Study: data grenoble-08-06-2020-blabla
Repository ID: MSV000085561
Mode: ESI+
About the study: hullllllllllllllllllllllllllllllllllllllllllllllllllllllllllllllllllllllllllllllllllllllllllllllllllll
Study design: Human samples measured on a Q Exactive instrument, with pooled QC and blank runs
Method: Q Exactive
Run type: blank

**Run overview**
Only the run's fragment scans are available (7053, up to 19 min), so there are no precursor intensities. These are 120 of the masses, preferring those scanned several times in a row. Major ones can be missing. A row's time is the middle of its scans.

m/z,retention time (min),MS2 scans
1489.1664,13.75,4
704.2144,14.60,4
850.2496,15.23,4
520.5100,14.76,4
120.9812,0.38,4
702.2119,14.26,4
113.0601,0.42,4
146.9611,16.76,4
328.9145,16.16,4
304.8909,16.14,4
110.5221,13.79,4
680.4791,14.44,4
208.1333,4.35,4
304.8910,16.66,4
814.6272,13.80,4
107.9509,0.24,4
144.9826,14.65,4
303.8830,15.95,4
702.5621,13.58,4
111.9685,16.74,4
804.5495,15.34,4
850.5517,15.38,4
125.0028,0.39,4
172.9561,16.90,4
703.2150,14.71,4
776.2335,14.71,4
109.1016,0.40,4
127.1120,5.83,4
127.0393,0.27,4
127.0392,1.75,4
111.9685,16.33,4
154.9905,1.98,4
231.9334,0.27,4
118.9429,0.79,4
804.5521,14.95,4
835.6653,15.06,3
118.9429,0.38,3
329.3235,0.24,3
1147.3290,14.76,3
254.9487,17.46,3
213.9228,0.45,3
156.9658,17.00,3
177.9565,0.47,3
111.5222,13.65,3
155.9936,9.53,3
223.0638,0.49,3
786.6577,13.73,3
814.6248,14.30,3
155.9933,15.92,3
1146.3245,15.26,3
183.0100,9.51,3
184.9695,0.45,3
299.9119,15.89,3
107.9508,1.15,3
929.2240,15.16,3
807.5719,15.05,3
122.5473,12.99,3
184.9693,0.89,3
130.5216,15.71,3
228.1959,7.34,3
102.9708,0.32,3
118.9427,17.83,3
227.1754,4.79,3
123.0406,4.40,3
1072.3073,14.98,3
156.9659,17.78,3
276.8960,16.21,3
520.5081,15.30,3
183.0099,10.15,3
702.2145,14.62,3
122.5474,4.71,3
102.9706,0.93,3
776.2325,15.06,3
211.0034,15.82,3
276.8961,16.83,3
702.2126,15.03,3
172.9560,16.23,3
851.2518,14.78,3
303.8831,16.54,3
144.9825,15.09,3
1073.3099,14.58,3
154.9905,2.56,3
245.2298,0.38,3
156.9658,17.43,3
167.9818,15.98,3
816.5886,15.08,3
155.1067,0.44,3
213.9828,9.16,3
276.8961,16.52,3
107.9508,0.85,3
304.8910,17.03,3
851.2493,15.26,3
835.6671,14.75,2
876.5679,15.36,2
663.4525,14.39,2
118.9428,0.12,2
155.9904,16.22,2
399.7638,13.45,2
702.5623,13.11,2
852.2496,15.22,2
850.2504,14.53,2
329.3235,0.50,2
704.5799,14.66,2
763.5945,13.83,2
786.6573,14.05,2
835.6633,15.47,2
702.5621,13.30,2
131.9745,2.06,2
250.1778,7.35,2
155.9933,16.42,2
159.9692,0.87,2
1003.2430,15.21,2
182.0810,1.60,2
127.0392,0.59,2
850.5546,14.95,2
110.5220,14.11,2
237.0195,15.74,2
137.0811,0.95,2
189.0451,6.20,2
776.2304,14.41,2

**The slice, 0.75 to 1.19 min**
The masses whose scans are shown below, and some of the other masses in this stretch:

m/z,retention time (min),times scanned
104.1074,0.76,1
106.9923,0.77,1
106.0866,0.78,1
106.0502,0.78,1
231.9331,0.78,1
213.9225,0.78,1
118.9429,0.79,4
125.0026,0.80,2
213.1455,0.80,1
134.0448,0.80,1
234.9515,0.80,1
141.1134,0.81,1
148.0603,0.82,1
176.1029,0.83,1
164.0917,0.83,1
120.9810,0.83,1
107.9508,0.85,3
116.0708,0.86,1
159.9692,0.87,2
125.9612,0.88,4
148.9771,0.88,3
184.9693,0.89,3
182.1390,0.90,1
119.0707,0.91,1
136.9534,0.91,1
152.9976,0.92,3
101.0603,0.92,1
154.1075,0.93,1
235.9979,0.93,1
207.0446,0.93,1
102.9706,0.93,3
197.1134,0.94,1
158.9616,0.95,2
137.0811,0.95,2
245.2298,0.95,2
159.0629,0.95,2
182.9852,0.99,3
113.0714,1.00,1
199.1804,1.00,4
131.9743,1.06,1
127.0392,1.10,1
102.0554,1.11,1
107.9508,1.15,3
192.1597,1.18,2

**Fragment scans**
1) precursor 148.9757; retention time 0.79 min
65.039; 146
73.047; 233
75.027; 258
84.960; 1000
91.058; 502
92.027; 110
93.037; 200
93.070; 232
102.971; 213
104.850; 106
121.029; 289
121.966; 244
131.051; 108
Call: Likely inorganic or metal-containing ion. This scan alone may not settle the call.

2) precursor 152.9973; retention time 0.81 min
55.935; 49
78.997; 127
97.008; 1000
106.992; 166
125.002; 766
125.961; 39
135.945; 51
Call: Likely metal adduct ion.

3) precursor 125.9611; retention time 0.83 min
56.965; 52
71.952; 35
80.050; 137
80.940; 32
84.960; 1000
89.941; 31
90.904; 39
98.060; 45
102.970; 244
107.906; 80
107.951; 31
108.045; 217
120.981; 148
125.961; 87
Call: Likely inorganic or metal-containing ion. This scan alone may not settle the call.

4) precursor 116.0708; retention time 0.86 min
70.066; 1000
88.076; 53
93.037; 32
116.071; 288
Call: The ion is C5H10NO2+. Possibly formed in the source.
Peak assignments:
- 70.066 = C4H8N+
- 88.076 = C4H10NO+
- 116.071 = precursor

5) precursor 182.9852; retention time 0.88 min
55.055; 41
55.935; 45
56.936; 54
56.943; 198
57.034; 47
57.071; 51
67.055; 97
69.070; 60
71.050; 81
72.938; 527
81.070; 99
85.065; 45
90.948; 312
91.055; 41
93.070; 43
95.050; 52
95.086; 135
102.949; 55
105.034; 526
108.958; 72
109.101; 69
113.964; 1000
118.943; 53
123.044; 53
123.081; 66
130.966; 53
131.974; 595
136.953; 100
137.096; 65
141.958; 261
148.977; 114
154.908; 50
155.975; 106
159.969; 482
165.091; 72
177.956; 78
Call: Likely inorganic or metal-containing ion.

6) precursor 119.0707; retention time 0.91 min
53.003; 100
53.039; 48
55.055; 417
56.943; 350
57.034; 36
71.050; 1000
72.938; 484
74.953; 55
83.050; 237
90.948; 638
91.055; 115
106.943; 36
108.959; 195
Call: The ion is C5H11O3+. Possibly formed in the source.

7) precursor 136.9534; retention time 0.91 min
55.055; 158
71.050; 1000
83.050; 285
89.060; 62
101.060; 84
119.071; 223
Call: Unknown.

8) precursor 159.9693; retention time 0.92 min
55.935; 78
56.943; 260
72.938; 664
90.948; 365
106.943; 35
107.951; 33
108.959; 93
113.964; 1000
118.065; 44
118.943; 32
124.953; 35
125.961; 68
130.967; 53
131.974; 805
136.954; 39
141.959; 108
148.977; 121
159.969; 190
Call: Likely inorganic or metal-containing ion.

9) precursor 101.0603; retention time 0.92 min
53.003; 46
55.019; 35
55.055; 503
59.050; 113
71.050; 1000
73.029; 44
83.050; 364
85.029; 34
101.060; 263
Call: Precursor loses H2O to 83.050, CH2O to 71.050, C2H2O to 59.050, CH2O2 to 55.055.

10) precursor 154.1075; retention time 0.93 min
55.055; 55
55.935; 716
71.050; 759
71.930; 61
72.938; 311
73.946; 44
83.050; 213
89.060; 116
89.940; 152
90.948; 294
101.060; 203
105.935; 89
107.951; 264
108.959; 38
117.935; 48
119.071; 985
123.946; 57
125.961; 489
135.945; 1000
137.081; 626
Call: Ion C5H16NO4+, likely [M+NH4]+ of C5H12O4; structure open.

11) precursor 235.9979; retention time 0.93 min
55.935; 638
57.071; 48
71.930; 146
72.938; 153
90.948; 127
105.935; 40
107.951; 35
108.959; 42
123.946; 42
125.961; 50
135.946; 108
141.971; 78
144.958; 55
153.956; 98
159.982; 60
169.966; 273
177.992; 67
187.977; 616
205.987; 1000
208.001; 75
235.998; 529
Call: Likely inorganic or metal-containing ion.

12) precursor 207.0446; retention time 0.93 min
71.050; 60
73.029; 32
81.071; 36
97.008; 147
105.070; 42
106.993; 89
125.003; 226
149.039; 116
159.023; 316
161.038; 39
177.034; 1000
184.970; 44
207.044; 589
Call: Precursor loses CH2O to 177.034.

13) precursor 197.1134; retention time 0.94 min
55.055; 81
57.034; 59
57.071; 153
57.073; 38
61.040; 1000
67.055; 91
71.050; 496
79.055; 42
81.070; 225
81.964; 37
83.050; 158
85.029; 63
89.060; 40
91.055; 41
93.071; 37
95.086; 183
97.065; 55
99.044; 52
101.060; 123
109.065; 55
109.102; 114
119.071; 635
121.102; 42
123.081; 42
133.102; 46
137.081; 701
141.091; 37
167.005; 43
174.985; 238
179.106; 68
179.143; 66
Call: Tentative composition C6H17N2O5+.
Peak assignments:
- 55.055 = C4H7+
- 57.034 = C3H5O+
- 57.071 = C4H9+
- 67.055 = C5H7+
- 71.050 = C4H7O+
- 83.050 = C5H7O+
- 85.029 = C4H5O2+
- 89.060 = C4H9O2+
- 99.044 = C5H7O2+
- 101.060 = C5H9O2+
- 119.071 = C5H11O3+
- 137.081 = C5H13O4+

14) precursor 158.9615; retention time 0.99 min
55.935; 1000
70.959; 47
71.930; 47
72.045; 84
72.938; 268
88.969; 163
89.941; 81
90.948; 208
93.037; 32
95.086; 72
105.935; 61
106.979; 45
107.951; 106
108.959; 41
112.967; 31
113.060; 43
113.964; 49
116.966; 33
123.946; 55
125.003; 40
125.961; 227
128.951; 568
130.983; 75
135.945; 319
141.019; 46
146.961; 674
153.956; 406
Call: Likely salt cluster ion.

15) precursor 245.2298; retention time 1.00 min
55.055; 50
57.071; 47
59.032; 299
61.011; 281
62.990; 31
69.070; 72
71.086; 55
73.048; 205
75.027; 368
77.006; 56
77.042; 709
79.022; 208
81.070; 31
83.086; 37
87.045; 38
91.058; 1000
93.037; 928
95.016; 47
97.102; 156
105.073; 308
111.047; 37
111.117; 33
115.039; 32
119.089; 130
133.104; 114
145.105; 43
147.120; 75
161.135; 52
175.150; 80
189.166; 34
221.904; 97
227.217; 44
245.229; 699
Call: Unassigned.

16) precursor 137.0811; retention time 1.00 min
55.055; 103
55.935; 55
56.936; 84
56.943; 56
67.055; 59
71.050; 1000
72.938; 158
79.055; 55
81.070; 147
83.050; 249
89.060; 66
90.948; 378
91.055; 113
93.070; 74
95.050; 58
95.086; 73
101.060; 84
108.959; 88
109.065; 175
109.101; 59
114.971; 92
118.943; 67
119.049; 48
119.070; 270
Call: Appears at about the same time as scan 10, and together they fit one molecule, C5H12O4, as [M+NH4]+ there and [M+H]+ here. So this ion is probably C5H13O4+.
Possible structures for C5H12O4 [M+H]+ (probability):
- 0.32 Pentaerythritol, OCC(CO)(CO)CO
- 0.06 2-(hydroxymethyl)-2-methylpropane-1,1,3-triol, CC(CO)(CO)C(O)O
- 0.62 not listed
Peak assignments:
- 55.055 = C4H7+
- 71.050 = C4H7O+
- 83.050 = C5H7O+
- 89.060 = C4H9O2+
- 101.060 = C5H9O2+
- 119.070 = C5H11O3+

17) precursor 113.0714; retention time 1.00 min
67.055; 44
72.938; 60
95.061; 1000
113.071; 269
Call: Ion C5H9N2O+, likely [M+H]+ of C5H8N2O; structure open. Likely class: Azoles.
Possible structures for C5H8N2O [M+H]+ (probability):
- 0.25 OCCc1c[nH]cn1
- 0.75 not listed
Peak assignments:
- 95.061 = C5H7N2+
- 113.071 = precursor

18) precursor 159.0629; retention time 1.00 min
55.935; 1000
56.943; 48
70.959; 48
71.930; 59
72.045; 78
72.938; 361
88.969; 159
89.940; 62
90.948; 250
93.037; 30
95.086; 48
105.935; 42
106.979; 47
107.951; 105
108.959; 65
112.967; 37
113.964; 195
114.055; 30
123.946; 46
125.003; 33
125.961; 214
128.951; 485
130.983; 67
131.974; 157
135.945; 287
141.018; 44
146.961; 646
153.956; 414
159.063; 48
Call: Comes out with scan 10, and the two masses fit one molecule, C5H12O4, as [M+NH4]+ there and [M+Na]+ here. So this ion is probably C5H12NaO4+.

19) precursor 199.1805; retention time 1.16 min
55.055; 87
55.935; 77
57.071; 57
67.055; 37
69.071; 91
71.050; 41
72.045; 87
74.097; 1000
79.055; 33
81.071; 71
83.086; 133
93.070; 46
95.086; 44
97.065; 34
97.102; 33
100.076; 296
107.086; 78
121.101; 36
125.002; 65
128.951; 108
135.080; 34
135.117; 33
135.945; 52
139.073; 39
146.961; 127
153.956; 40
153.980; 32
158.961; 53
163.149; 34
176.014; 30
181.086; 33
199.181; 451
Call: Tentative composition C11H23N2O+.
Possible structures for C11H22N2O [M+H]+ (probability):
- 0.20 3-cyclohexyl-1,1-diethylurea, CCN(CC)C(=O)NC1CCCCC1
- 0.06 1-butyl-3-cyclohexylurea, CCCCNC(=O)NC1CCCCC1
- 0.74 not listed
Peak assignments:
- 55.055 = C4H7+
- 57.071 = C4H9+
- 69.071 = C5H9+
- 71.050 = C4H7O+
- 72.045 = C3H6NO+
- 74.097 = C4H12N+
- 81.071 = C6H9+
- 83.086 = C6H11+
- 93.070 = C7H9+
- 95.086 = C7H11+
- 100.076 = C5H10NO+
- 107.086 = C8H11+
- 199.181 = precursor

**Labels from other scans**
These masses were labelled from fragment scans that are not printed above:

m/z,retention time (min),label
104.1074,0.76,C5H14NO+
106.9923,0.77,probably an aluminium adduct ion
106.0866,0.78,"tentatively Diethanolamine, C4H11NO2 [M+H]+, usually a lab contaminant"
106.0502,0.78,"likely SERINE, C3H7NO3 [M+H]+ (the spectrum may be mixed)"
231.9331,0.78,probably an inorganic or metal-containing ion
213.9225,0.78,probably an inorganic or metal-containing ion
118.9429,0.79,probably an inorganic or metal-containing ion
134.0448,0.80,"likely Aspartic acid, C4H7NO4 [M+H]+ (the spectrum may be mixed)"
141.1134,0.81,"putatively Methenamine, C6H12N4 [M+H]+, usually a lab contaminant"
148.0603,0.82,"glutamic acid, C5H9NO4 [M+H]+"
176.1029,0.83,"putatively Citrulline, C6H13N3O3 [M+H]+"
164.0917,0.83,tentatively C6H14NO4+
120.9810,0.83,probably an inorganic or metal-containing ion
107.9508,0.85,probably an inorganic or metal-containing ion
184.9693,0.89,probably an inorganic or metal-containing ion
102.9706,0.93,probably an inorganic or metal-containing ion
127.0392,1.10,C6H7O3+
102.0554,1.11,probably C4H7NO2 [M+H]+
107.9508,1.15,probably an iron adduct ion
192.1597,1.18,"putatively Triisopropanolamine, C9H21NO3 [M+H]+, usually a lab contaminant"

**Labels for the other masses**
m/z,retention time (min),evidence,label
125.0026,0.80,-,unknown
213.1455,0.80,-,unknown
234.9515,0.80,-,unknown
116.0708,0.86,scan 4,C5H10NO2+
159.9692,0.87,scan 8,probably an inorganic or metal-containing ion
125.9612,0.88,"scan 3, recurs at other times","probably an inorganic or metal-containing ion (perhaps background, or a peak's tail)"
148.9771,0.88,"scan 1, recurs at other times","probably an inorganic or metal-containing ion (perhaps background, or a peak's tail)"
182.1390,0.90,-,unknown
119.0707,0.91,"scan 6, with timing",probably [M+H-H2O]+ of the molecule that gives 137.0811 (C5H12O4)
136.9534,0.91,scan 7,unknown
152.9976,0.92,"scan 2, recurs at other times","probably a metal adduct ion (perhaps background, or a peak's tail)"
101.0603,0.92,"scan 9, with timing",probably [M+H-2H2O]+ of the molecule that gives 137.0811 (C5H12O4)
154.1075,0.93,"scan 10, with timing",probably [M+NH4]+ of the molecule that gives 137.0811 (C5H12O4)
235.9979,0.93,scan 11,probably an inorganic or metal-containing ion
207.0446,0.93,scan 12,unknown
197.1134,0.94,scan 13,tentatively C6H17N2O5+
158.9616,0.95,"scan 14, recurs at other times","probably a salt cluster ion (perhaps background, or a peak's tail)"
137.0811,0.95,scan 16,probably C5H12O4 [M+H]+
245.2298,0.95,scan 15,unknown
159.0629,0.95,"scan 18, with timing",probably [M+Na]+ of the molecule that gives 137.0811 (C5H12O4)
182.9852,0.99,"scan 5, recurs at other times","probably an inorganic or metal-containing ion (perhaps background, or a peak's tail)"
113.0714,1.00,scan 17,probably C5H8N2O [M+H]+
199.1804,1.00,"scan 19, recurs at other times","tentatively C11H23N2O+ (perhaps background, or a peak's tail)"
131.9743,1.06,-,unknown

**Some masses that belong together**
- At 0.95 min, 5 masses probably come from one molecule, C5H12O4: 137.0811 [M+H]+, 159.0629 [M+Na]+, 154.1075 [M+NH4]+, 119.0707 [M+H-H2O]+ and 101.0603 [M+H-2H2O]+.